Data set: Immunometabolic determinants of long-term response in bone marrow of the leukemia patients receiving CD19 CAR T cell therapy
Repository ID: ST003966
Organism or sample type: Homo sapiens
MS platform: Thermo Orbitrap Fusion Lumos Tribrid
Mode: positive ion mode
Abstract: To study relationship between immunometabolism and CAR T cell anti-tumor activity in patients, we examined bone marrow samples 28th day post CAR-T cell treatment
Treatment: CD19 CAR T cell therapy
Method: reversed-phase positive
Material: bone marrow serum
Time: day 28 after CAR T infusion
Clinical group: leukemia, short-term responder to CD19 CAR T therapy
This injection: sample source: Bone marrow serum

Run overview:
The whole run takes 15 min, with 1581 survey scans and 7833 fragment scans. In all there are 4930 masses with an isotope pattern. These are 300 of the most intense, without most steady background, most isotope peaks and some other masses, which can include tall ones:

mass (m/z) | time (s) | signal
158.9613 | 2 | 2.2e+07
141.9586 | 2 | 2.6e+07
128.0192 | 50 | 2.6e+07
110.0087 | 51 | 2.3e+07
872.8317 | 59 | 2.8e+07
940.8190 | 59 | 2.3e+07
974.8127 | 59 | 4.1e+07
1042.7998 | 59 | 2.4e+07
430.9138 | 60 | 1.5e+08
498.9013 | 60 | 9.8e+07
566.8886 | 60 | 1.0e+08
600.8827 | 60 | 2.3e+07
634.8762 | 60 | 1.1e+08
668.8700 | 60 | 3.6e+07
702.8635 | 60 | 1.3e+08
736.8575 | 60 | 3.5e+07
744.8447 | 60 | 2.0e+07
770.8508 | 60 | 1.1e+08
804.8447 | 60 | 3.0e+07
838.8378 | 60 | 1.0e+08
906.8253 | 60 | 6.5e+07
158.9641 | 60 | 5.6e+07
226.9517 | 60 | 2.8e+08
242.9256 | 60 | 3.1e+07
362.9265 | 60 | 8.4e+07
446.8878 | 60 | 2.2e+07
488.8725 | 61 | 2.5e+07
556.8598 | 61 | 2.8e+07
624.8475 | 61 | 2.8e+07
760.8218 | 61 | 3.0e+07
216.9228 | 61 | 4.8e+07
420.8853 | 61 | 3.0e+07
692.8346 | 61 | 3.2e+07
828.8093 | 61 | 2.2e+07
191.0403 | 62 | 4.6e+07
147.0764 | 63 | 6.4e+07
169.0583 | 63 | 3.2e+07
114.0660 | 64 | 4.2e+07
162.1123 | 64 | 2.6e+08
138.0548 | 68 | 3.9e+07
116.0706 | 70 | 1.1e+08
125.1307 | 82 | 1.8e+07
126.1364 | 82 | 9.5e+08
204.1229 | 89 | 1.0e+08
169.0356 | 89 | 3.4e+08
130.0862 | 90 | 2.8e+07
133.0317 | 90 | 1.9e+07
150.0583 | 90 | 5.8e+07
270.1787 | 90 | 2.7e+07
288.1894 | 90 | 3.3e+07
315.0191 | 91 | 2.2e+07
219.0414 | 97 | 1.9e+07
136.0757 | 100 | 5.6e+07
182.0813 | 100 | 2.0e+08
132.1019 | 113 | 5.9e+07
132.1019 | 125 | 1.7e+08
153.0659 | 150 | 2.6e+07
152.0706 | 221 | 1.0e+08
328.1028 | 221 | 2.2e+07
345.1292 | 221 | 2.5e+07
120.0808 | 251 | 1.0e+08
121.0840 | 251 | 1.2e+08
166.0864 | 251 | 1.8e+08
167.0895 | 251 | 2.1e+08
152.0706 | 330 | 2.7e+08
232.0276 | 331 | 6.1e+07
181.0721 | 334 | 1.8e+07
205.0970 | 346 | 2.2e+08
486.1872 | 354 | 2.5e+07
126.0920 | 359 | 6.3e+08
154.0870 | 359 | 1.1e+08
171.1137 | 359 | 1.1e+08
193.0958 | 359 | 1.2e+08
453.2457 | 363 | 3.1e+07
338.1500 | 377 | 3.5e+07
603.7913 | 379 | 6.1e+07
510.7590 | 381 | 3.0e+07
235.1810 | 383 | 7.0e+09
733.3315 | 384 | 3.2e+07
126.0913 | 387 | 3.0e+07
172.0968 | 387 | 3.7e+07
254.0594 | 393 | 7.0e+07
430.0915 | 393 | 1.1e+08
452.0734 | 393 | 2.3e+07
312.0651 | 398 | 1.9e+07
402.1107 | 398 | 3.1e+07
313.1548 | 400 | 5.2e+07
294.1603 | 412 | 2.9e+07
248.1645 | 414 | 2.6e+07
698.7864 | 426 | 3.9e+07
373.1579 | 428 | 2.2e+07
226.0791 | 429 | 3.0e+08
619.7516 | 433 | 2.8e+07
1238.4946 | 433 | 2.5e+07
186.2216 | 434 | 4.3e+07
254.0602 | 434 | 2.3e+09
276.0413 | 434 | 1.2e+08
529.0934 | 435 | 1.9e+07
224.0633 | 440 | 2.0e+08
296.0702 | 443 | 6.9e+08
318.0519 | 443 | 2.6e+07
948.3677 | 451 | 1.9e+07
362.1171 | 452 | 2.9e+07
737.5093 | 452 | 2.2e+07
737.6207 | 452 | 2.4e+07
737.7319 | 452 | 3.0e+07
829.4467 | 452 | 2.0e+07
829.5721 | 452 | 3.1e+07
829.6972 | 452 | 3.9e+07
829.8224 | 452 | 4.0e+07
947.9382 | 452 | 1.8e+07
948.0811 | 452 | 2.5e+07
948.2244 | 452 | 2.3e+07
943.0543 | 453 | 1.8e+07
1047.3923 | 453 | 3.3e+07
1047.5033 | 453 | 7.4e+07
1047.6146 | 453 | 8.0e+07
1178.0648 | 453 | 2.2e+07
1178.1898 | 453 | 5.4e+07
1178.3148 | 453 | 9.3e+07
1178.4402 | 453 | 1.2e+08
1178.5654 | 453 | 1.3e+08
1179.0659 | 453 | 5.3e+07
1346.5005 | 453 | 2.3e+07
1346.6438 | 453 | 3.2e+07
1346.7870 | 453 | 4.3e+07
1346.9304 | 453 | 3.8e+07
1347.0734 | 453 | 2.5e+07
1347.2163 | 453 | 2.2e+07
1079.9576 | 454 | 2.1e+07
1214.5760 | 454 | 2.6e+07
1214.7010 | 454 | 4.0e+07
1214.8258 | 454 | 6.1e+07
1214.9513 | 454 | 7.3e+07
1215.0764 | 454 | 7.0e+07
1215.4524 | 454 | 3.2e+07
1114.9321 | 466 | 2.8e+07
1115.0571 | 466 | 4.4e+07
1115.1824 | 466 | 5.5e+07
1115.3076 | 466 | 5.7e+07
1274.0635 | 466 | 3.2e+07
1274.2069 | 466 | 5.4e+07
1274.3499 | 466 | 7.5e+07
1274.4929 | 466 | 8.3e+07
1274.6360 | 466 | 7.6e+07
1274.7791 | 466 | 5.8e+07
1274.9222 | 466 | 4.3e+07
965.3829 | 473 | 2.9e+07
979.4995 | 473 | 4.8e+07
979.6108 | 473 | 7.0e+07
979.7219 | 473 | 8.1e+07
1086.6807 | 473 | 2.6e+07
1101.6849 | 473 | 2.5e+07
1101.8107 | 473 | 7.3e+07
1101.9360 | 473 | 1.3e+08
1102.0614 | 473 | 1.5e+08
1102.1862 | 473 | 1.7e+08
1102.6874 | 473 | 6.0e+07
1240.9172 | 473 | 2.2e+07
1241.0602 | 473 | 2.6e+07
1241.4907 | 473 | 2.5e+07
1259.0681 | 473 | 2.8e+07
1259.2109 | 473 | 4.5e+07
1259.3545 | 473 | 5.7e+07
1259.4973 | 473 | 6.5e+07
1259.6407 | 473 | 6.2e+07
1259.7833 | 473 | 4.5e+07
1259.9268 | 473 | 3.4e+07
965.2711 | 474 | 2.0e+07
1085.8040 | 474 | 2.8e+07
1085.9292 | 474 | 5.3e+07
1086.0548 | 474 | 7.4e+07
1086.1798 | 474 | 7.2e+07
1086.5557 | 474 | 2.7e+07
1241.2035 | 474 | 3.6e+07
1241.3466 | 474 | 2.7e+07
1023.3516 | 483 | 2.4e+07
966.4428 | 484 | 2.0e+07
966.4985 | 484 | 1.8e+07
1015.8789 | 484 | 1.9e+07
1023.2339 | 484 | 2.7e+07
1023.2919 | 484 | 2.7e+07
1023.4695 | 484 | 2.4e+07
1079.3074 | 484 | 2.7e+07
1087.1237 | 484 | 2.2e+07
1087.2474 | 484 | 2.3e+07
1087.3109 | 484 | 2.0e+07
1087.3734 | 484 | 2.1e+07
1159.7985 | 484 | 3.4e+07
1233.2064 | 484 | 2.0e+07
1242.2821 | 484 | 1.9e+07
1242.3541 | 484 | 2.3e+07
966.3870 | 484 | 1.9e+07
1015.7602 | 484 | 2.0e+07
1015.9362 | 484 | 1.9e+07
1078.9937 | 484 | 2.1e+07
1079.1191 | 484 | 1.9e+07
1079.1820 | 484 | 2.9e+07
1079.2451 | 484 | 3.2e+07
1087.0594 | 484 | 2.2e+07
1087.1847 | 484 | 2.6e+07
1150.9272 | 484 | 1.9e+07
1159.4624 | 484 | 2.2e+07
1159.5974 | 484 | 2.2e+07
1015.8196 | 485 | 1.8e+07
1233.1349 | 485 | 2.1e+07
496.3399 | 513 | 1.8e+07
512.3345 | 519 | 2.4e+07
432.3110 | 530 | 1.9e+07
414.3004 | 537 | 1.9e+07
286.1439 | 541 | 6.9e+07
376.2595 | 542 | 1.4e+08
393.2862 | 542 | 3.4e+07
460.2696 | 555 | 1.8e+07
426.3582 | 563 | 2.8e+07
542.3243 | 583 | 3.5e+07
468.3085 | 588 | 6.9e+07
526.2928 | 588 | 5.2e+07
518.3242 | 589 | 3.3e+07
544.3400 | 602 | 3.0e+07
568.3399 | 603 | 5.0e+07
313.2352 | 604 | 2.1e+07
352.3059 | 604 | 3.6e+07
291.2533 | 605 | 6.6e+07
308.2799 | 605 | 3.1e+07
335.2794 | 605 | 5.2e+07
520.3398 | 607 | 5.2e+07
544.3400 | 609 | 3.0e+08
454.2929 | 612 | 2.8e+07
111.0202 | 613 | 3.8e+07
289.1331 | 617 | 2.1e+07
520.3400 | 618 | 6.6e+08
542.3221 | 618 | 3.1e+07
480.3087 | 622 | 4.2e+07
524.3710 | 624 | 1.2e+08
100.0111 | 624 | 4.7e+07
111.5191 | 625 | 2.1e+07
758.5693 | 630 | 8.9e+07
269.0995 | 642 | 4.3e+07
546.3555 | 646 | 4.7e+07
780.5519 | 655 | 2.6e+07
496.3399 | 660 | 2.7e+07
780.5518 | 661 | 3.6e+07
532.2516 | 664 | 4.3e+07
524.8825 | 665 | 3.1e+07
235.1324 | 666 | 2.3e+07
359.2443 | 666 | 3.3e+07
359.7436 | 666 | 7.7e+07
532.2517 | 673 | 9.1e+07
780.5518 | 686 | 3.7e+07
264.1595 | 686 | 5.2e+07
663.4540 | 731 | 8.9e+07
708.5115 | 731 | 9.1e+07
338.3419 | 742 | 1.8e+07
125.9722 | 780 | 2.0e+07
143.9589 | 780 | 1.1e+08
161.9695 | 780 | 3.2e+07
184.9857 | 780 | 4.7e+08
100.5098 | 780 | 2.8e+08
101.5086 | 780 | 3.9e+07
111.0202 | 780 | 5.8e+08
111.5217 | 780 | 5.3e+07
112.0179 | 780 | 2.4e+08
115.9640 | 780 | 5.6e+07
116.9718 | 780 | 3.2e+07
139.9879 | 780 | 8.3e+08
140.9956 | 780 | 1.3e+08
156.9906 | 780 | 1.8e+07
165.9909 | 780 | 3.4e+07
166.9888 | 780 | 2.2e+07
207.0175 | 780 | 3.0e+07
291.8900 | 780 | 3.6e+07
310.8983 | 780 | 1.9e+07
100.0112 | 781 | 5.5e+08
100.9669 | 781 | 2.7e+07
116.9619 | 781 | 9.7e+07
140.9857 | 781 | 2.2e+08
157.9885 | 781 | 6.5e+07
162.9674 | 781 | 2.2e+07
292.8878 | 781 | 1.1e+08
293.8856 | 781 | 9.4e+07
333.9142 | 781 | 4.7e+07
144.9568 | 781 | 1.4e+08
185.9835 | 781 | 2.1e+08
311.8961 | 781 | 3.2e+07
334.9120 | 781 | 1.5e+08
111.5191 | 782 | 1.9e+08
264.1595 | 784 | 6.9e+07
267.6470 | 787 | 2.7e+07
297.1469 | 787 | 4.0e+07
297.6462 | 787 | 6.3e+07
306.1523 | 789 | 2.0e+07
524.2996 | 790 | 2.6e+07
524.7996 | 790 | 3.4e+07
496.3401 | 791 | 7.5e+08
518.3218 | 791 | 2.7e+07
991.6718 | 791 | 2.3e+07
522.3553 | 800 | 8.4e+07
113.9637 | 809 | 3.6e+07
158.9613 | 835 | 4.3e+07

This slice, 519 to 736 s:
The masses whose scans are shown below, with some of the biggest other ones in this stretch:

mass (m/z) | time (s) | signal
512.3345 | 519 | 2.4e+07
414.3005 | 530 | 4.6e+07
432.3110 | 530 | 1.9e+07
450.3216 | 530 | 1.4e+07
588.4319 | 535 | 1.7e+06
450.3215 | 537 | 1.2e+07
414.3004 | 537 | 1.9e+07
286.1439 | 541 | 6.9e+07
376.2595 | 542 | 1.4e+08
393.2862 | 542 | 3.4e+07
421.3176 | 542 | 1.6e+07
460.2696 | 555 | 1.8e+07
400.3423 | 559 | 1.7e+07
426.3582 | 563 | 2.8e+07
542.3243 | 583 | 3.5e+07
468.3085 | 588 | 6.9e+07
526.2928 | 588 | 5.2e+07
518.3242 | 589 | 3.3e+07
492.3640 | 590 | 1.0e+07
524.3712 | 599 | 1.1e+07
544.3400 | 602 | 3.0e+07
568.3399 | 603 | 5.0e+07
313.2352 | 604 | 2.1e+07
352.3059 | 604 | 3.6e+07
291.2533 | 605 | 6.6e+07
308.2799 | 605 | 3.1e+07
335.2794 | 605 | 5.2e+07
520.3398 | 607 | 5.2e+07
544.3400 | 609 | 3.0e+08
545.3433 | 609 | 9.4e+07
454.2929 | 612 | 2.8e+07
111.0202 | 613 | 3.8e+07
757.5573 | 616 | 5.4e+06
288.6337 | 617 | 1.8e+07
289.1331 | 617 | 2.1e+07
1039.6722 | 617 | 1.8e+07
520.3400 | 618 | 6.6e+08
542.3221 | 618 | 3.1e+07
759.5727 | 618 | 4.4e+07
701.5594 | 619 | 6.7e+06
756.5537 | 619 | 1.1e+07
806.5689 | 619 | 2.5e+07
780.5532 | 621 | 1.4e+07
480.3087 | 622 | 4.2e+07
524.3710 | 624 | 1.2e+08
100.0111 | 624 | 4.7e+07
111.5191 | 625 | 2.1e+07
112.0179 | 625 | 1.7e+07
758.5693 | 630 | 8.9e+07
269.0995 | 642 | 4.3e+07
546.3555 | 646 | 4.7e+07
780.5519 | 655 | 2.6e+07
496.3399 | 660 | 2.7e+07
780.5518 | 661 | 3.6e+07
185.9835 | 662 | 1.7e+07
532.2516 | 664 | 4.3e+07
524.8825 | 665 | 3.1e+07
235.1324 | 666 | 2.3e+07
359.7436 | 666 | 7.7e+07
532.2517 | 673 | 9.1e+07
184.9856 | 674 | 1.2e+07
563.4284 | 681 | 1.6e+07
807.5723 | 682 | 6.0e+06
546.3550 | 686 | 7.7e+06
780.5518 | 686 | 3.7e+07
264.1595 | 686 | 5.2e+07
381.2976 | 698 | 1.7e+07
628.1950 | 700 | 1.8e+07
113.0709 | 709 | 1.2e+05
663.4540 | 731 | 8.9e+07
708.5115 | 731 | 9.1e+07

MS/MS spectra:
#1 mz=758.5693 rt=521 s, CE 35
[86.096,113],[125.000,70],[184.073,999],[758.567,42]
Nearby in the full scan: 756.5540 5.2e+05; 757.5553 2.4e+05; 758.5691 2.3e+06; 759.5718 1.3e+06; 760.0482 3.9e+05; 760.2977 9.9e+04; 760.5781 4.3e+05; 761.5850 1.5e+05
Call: Level 3: PC 34:2 | C42H80NO8P | [M+H]+.
Peaks:
- 758.567 = precursor
- 184.073 = C5H15NO4P+
- 125.000 = C2H6O4P+
- 86.096 = C5H12N+

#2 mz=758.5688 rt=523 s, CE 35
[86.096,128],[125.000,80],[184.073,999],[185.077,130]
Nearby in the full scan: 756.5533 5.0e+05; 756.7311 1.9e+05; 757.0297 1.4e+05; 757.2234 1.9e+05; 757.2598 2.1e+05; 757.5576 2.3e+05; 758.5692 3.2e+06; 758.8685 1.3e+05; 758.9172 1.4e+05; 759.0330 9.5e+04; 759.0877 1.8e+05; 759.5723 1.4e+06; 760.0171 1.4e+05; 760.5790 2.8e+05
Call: phosphatidylcholine; PC 34:2; C42H80NO8P; [M+H]+. Only the total of carbons and double bonds is known.
Peaks:
- 184.073 = C5H15NO4P+
- 125.000 = C2H6O4P+
- 86.096 = C5H12N+

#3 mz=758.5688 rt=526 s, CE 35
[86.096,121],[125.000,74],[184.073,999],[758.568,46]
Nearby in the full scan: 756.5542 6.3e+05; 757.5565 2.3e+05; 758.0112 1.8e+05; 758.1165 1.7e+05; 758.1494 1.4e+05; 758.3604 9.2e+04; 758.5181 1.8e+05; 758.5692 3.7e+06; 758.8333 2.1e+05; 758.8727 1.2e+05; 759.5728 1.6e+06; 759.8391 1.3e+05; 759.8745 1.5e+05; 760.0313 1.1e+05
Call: [M+H]+ of PC 34:2, C42H80NO8P.
Peaks:
- 758.568 = precursor
- 184.073 = C5H15NO4P+
- 125.000 = C2H6O4P+
- 86.096 = C5H12N+

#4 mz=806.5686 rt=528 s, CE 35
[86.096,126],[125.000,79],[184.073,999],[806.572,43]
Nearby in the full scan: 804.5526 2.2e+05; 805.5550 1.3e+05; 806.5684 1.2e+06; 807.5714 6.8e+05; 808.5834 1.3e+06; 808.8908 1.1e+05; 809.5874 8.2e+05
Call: [M+H]+ of PC 38:6, C46H80NO8P.
Peaks:
- 806.572 = precursor
- 184.073 = C5H15NO4P+
- 125.000 = C2H6O4P+
- 86.096 = C5H12N+

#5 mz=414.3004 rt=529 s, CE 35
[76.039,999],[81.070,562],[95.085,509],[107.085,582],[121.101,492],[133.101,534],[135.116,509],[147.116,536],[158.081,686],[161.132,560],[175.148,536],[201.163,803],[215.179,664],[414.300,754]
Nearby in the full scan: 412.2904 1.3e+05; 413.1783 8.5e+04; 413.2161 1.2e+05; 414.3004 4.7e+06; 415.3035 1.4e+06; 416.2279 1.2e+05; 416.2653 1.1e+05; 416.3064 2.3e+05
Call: Composition C26H40NO3+; not identified further. Possibly formed in the source.
Peaks:
- 414.300 = precursor
- 215.179 = C16H23+
- 201.163 = C15H21+
- 175.148 = C13H19+
- 161.132 = C12H17+
- 158.081 = C7H12NO3+
- 147.116 = C11H15+
- 135.116 = C10H15+
- 133.101 = C10H13+
- 121.101 = C9H13+
- 107.085 = C8H11+
- 95.085 = C7H11+
- 81.070 = C6H9+
- 76.039 = C2H6NO2+

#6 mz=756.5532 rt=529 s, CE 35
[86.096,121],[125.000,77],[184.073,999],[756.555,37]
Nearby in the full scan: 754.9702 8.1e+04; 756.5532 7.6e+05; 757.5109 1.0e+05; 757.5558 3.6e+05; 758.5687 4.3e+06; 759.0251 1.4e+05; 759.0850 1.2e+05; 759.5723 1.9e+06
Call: Level 3: PC 34:3 | C42H78NO8P | [M+H]+. Only the total of carbons and double bonds is known.
Peaks:
- 756.555 = precursor
- 184.073 = C5H15NO4P+
- 125.000 = C2H6O4P+
- 86.096 = C5H12N+

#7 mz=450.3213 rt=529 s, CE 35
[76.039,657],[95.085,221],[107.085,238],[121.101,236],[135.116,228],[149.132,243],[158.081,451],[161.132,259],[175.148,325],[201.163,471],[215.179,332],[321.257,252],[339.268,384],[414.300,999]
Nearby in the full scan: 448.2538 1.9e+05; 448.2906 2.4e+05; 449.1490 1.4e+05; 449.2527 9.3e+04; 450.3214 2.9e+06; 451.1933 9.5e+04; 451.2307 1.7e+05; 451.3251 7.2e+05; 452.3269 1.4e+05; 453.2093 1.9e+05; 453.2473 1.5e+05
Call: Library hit: Glycoursodeoxycholic acid; C26H43NO5; [M+H]+; O=C(CCC(C)C1CCC2C3C(O)CC4CC(O)CCC4(C)C3CCC12C)NCC(=O)O. Alternative with the same formula: glycodeoxycholic acid (CC(CCC(=O)NCC(=O)O)C1CCC2C3CCC4CC(O)CCC4(C)C3CC(O)C12C). Class: Lipids and lipid-like molecules / Steroids and steroid derivatives.
Peaks:
- 414.300 = C26H40NO3+ loss of 2 H2O
- 339.268 = C24H35O+
- 321.257 = C24H33+
- 215.179 = C16H23+
- 201.163 = C15H21+
- 175.148 = C13H19+
- 161.132 = C12H17+
- 158.081 = C7H12NO3+
- 149.132 = C11H17+
- 135.116 = C10H15+
- 121.101 = C9H13+
- 107.085 = C8H11+
- 95.085 = C7H11+
- 76.039 = C2H6NO2+

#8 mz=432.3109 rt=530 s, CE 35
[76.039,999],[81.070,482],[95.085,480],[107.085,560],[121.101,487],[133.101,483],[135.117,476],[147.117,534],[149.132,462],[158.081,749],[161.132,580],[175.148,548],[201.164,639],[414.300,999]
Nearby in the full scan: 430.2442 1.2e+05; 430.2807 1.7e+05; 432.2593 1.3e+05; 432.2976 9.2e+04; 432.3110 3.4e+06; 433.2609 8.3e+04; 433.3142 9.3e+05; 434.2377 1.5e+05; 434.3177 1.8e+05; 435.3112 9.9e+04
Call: Elutes with scan 7, and together they fit one molecule, C26H43NO5, as [M+H]+ there and [M+H-H2O]+ here. Level 2: Glycoursodeoxycholic acid | C26H43NO5 | [M+H-H2O]+ | CC(CCC(=O)NCC(=O)O)C1CCC2C3C(O)CC4CC(O)CCC4(C)C3CCC12C.
Peaks:
- 414.300 = C26H40NO3+ loss of H2O
- 201.164 = C15H21+
- 175.148 = C13H19+
- 161.132 = C12H17+
- 158.081 = C7H12NO3+
- 149.132 = C11H17+
- 147.117 = C11H15+
- 135.117 = C10H15+
- 133.101 = C10H13+
- 121.101 = C9H13+
- 107.085 = C8H11+
- 95.085 = C7H11+
- 81.070 = C6H9+
- 76.039 = C2H6NO2+

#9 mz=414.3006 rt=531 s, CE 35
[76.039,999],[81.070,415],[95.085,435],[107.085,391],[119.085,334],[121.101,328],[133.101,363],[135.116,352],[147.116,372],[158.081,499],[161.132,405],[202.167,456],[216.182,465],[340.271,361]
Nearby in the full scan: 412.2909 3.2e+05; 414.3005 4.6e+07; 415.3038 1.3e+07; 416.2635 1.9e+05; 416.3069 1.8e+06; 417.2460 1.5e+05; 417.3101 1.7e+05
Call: Comes out with scan 7, and the two masses fit one molecule, C26H43NO5, as [M+H]+ there and [M+H-2H2O]+ here. That would make the ion C26H40NO3+.
Peaks:
- 161.132 = C12H17+
- 158.081 = C7H12NO3+
- 147.116 = C11H15+
- 135.116 = C10H15+
- 133.101 = C10H13+
- 121.101 = C9H13+
- 119.085 = C9H11+
- 107.085 = C8H11+
- 95.085 = C7H11+
- 81.070 = C6H9+
- 76.039 = C2H6NO2+

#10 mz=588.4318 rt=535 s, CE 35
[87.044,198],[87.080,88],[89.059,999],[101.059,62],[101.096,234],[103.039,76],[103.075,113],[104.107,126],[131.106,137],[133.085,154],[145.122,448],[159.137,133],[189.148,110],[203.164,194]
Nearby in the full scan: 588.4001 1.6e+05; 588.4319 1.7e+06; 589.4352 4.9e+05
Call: Tentatively CCCCOCCOCCOCCOCCOCCOCCOCCOCCOCCOCCOCCCC (C28H58O11, [M+NH4]+). Likely class: Organooxygen compounds.
Structure candidates for C28H58O11 [M+NH4]+, most likely first:
- CCCCOCCOCCOCCOCCOCCOCCOCCOCCOCCOCCOCCCC (0.64)
- none of these (0.36)
Peaks:
- 203.164 = C11H23O3+
- 189.148 = C10H21O3+
- 159.137 = C9H19O2+
- 145.122 = C8H17O2+
- 133.085 = C6H13O3+
- 131.106 = C7H15O2+
- 103.075 = C5H11O2+
- 103.039 = C4H7O3+
- 101.096 = C6H13O+
- 101.059 = C5H9O2+
- 89.059 = C4H9O2+
- 87.080 = C5H11O+
- 87.044 = C4H7O2+

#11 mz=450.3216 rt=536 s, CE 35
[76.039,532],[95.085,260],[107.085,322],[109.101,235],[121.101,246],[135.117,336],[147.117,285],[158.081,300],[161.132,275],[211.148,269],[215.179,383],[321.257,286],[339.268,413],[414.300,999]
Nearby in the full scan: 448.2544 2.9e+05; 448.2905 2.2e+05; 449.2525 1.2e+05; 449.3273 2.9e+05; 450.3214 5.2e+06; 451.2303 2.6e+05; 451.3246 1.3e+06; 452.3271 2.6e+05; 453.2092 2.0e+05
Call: Glycoursodeoxycholic acid, CC(CCC(=O)NCC(=O)O)C1CCC2C3C(O)CC4CC(O)CCC4(C)C3CCC12C or a close isomer (C26H43NO5, [M+H]+). Likely class: Steroids and steroid derivatives.
Structure candidates for C26H43NO5 [M+H]+, most likely first:
- Glycoursodeoxycholic acid, CC(CCC(=O)NCC(=O)O)C1CCC2C3C(O)CC4CC(O)CCC4(C)C3CCC12C (0.18)
- glycodeoxycholic acid, CC(CCC(=O)NCC(=O)O)C1CCC2C3CCC4CC(O)CCC4(C)C3CC(O)C12C (0.10)
- Glycohyodeoxycholic acid, CC(CCC(=O)NCC(=O)O)C1CCC2C3CC(O)C4CC(O)CCC4(C)C3CCC12C (0.05)
- none of these (0.67)
Peaks:
- 414.300 = C26H40NO3+ loss of 2 H2O
- 339.268 = C24H35O+
- 321.257 = C24H33+
- 215.179 = C16H23+
- 211.148 = C16H19+
- 161.132 = C12H17+
- 158.081 = C7H12NO3+
- 147.117 = C11H15+
- 135.117 = C10H15+
- 121.101 = C9H13+
- 109.101 = C8H13+
- 107.085 = C8H11+
- 95.085 = C7H11+
- 76.039 = C2H6NO2+

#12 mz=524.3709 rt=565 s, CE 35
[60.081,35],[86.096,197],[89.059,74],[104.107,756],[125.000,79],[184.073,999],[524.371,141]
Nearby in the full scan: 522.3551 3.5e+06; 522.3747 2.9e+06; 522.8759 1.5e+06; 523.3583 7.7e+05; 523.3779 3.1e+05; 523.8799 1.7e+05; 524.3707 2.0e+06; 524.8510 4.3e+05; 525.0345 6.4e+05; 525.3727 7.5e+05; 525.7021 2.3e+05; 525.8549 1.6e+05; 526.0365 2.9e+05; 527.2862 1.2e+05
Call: Lipid: LPC 18:0 (C26H54NO7P, [M+H]+).
Peaks:
- 524.371 = precursor
- 184.073 = C5H15NO4P+
- 125.000 = C2H6O4P+
- 104.107 = C5H14NO+
- 86.096 = C5H12N+

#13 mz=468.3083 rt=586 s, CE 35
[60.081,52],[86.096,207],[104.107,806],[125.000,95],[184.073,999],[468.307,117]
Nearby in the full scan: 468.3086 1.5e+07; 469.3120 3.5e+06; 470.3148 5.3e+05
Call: Fragments are those of a lysophosphatidylcholine. Mass fits LPC 14:0, C22H46NO7P, as [M+H]+.
Peaks:
- 468.307 = precursor
- 184.073 = C5H15NO4P+
- 125.000 = C2H6O4P+
- 104.107 = C5H14NO+
- 86.096 = C5H12N+
- 60.081 = C3H10N+

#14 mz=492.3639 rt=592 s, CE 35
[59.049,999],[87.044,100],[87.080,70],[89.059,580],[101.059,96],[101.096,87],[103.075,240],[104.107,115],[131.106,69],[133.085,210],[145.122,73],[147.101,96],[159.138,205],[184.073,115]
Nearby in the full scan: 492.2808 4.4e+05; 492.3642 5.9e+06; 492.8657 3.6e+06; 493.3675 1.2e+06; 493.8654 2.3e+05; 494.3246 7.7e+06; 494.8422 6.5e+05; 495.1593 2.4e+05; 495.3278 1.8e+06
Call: Reads as multiply charged ion. This ion alone may not settle the call.

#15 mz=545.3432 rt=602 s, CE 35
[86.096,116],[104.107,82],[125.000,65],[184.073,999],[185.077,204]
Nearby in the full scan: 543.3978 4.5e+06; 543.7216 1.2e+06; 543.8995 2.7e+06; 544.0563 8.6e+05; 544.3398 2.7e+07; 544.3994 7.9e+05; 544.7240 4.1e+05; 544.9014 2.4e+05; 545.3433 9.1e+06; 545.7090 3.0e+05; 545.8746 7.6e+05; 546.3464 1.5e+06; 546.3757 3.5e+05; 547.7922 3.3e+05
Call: Probably LPC 20:4, C28H50NO7P, as [M+H]+. What was isolated is the M+1 isotope of that ion.

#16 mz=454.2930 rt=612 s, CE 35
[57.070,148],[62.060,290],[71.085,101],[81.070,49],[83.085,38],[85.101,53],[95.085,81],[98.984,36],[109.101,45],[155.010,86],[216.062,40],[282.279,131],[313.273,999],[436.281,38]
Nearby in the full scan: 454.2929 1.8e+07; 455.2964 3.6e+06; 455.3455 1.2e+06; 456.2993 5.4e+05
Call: [M+H]+ of LPE 16:0, C21H44NO7P (rule-based lipid annotation).
Peaks:
- 313.273 = C19H37O3+
- 282.279 = C18H36NO+
- 216.062 = C5H15NO6P+
- 155.010 = C3H8O5P+
- 109.101 = C8H13+
- 95.085 = C7H11+
- 85.101 = C6H13+
- 81.070 = C6H9+
- 71.085 = C5H11+
- 62.060 = C2H8NO+
- 57.070 = C4H9+

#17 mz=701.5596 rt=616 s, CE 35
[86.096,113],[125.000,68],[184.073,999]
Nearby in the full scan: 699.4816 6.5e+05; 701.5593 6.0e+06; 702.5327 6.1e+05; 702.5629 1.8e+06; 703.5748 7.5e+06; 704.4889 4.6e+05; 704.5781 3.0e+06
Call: SM 34:2;O2, C39H77N2O6P, [M+H]+; sphingomyelin by its class-specific fragments.
Peaks:
- 184.073 = C5H15NO4P+
- 125.000 = C2H6O4P+
- 86.096 = C5H12N+

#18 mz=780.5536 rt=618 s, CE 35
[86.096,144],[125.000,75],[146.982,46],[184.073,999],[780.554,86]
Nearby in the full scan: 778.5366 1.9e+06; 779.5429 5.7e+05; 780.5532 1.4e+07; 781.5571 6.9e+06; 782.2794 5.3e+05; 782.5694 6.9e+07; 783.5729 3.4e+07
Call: Ion formula probably C42H80NNaO8P+. This ion alone may not settle the call.
Peaks:
- 780.554 = precursor
- 146.982 = C2H5NaO4P+
- 86.096 = C5H12N+

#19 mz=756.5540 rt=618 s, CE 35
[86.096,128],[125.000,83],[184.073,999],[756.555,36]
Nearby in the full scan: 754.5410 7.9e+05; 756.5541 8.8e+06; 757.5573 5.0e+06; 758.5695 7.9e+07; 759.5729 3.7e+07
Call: [M+H]+ of PC 34:3, C42H78NO8P (rule-based lipid annotation).
Peaks:
- 756.555 = precursor
- 184.073 = C5H15NO4P+
- 125.000 = C2H6O4P+
- 86.096 = C5H12N+

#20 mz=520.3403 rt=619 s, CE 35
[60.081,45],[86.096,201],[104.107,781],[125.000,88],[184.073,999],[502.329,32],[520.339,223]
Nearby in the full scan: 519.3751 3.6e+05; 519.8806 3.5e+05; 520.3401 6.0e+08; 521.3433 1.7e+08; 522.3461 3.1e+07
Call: Level 3: LPC 18:2 | C26H50NO7P | [M+H]+.
Peaks:
- 520.339 = precursor
- 184.073 = C5H15NO4P+
- 125.000 = C2H6O4P+
- 104.107 = C5H14NO+
- 86.096 = C5H12N+
- 60.081 = C3H10N+

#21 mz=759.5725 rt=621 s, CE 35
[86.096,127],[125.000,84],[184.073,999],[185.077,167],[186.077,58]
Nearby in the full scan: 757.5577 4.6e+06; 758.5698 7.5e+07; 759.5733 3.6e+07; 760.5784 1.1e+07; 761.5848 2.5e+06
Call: Tentatively the lipid PC 34:2 (C42H80NO8P, [M+H]+). What was isolated is the M+1 isotope of that ion.

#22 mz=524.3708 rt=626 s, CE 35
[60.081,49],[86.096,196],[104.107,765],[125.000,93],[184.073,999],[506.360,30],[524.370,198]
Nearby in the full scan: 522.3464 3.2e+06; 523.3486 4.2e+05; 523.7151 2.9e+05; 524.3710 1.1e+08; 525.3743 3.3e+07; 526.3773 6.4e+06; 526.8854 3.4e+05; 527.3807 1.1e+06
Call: lysophosphatidylcholine; LPC 18:0; C26H54NO7P; [M+H]+.
Peaks:
- 524.370 = precursor
- 184.073 = C5H15NO4P+
- 125.000 = C2H6O4P+
- 104.107 = C5H14NO+
- 86.096 = C5H12N+
- 60.081 = C3H10N+

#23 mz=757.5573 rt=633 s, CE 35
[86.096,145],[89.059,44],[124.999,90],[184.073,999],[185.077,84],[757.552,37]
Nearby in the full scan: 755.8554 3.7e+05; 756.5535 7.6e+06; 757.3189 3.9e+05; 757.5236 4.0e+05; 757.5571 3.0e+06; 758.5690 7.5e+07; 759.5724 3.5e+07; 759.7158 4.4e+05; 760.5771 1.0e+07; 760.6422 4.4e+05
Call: [M+H]+ of PC 34:3, C42H78NO8P. What was isolated is the M+1 isotope of that ion.

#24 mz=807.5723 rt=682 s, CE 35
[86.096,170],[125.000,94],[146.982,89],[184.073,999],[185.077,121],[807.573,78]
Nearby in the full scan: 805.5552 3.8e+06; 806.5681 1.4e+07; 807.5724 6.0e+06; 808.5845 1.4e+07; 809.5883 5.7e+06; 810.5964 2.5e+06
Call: Probably PC 38:6, C46H80NO8P, as [M+H]+. What was isolated is the M+1 isotope of that ion.

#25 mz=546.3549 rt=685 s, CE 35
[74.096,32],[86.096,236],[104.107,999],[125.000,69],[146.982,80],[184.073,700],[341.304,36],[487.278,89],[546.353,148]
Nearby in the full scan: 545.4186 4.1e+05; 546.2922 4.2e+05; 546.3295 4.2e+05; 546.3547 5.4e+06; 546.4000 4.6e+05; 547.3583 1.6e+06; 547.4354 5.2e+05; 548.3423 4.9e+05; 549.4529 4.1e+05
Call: Tentatively the lipid LPC 18:0 (C26H54NO7P, [M+Na]+).
Peaks:
- 546.353 = precursor
- 487.278 = C23H45NaO7P+ loss of C3H9N
- 146.982 = C2H5NaO4P+
- 104.107 = C5H14NO+
- 86.096 = C5H12N+

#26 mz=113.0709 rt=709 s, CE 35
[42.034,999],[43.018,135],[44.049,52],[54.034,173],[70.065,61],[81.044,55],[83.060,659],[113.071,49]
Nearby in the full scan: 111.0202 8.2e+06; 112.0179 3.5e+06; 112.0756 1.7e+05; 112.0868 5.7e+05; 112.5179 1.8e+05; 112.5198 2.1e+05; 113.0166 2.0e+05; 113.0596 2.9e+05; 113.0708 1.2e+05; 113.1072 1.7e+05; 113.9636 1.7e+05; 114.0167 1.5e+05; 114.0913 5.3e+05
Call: Likely formula C5H8N2O ([M+H]+, ion C5H9N2O+). The spectrum may be mixed.
Peaks:
- 113.071 = precursor
- 83.060 = C4H7N2+ loss of CH2O
- 81.044 = C4H5N2+ loss of CH4O
- 70.065 = C4H8N+ loss of HNCO
- 54.034 = C3H4N+ loss of C2H5NO
- 44.049 = C2H6N+ loss of C3H3NO
- 43.018 = C2H3O+ loss of C3H6N2
- 42.034 = C2H4N+ loss of C3H5NO

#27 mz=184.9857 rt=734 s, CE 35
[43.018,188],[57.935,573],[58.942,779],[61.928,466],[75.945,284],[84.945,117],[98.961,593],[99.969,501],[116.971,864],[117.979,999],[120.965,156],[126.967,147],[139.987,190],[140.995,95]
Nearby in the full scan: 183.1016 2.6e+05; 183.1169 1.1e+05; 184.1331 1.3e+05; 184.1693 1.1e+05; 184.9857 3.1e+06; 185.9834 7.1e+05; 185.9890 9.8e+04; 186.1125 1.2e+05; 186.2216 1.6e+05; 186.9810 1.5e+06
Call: Reads as inorganic or metal-containing ion.

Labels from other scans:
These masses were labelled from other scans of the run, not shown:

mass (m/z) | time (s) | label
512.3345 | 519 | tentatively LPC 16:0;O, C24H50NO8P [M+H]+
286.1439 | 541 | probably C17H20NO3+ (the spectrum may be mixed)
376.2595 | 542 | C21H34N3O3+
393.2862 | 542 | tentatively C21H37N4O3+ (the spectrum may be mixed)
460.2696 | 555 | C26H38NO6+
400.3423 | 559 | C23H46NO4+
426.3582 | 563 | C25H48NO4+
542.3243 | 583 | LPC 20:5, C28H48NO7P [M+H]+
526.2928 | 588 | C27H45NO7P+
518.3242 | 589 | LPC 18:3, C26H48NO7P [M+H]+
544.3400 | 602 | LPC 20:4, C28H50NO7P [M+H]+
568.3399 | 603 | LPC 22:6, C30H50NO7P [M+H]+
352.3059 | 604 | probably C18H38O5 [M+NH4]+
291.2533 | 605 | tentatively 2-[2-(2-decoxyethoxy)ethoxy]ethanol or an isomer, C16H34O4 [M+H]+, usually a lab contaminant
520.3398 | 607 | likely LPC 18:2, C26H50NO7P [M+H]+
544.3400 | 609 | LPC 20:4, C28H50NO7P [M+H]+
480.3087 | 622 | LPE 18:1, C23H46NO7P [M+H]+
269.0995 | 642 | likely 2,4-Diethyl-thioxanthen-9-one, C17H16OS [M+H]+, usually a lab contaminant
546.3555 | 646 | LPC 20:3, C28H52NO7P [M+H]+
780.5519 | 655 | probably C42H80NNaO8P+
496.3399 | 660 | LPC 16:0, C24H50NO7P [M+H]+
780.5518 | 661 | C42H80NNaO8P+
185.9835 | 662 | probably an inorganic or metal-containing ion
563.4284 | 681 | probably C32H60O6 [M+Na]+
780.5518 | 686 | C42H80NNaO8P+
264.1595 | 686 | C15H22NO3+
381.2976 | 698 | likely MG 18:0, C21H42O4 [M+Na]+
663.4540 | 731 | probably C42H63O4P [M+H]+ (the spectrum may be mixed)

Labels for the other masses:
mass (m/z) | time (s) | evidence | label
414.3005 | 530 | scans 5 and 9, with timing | probably [M+H-2H2O]+ of the molecule that gives 450.3216 (putatively Glycoursodeoxycholic acid or an isomer)
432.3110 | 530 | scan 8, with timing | probably [M+H-H2O]+ of the molecule that gives 450.3216 (putatively Glycoursodeoxycholic acid or an isomer)
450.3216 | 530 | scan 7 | putatively Glycoursodeoxycholic acid or an isomer, C26H43NO5 [M+H]+
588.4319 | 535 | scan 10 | tentatively CCCCOCCOCCOCCOCCOCCOCCOCCOCCOCCOCCOCCCC, C28H58O11 [M+NH4]+, usually a lab contaminant
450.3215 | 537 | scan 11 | Glycoursodeoxycholic acid or an isomer, C26H43NO5 [M+H]+
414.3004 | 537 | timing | probably [M+H-2H2O]+ of the molecule that gives 450.3215 (Glycoursodeoxycholic acid or an isomer)
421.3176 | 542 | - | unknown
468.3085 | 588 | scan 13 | LPC 14:0, C22H46NO7P [M+H]+
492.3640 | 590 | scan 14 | probably a multiply charged ion, in a PEG-type series, so probably a contaminant
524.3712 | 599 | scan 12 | LPC 18:0, C26H54NO7P [M+H]+
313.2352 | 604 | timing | probably [M+Na]+ of the molecule that gives 291.2533 (tentatively 2-[2-(2-decoxyethoxy)ethoxy]ethanol or an isomer), usually a lab contaminant
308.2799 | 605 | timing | probably [M+NH4]+ of the molecule that gives 291.2533 (tentatively 2-[2-(2-decoxyethoxy)ethoxy]ethanol or an isomer), usually a lab contaminant
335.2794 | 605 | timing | probably [M+H]+ of the molecule that gives 352.3059 (C18H38O5)
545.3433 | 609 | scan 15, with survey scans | probably an isotope peak of 544.3400
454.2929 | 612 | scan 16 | LPE 16:0, C21H44NO7P [M+H]+
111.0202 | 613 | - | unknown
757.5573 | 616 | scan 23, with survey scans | probably an isotope peak of 756.5537
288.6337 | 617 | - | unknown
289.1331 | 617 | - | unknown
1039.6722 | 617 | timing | probably [2M+H]+ of the molecule that gives 520.3400 (LPC 18:2)
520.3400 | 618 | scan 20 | LPC 18:2, C26H50NO7P [M+H]+
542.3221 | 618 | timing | probably [M+Na]+ of the molecule that gives 520.3400 (LPC 18:2)
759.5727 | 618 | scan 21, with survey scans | probably an isotope peak of 758.5693
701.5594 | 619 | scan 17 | SM 34:2;O2, C39H77N2O6P [M+H]+
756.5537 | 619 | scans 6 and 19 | PC 34:3, C42H78NO8P [M+H]+
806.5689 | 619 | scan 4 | PC 38:6, C46H80NO8P [M+H]+
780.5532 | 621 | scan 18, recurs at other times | tentatively C42H80NNaO8P+ (perhaps background, or a peak's tail)
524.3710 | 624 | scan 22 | LPC 18:0, C26H54NO7P [M+H]+
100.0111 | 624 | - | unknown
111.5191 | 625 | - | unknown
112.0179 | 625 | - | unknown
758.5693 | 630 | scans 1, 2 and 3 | PC 34:2, C42H80NO8P [M+H]+
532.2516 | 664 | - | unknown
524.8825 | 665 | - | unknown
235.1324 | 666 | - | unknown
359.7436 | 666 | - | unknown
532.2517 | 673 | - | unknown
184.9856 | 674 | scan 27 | probably an inorganic or metal-containing ion
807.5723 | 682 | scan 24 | perhaps an isotope peak of C46H81NO8P+
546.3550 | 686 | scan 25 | tentatively LPC 18:0, C26H54NO7P [M+Na]+
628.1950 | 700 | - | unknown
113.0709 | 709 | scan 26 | probably C5H8N2O [M+H]+ (the spectrum may be mixed)
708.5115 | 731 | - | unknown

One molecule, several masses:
- At 530 s, 3 masses probably come from one molecule, putatively Glycoursodeoxycholic acid or an isomer (C26H43NO5): 450.3216 [M+H]+, 432.3110 [M+H-H2O]+ and 414.3005 [M+H-2H2O]+.
- At 537 s, 2 masses probably come from one molecule, Glycoursodeoxycholic acid or an isomer (C26H43NO5): 450.3215 [M+H]+ and 414.3004 [M+H-2H2O]+.
- At 604 s, 2 masses probably come from one molecule, C18H38O5: 352.3059 [M+NH4]+ and 335.2794 [M+H]+.
- At 605 s, 3 masses probably come from one molecule, tentatively 2-[2-(2-decoxyethoxy)ethoxy]ethanol or an isomer (C16H34O4), usually a lab contaminant: 291.2533 [M+H]+, 313.2352 [M+Na]+ and 308.2799 [M+NH4]+.
- At 618 s, 3 masses probably come from one molecule, LPC 18:2 (C26H50NO7P): 520.3400 [M+H]+, 542.3221 [M+Na]+ and 1039.6722 [2M+H]+.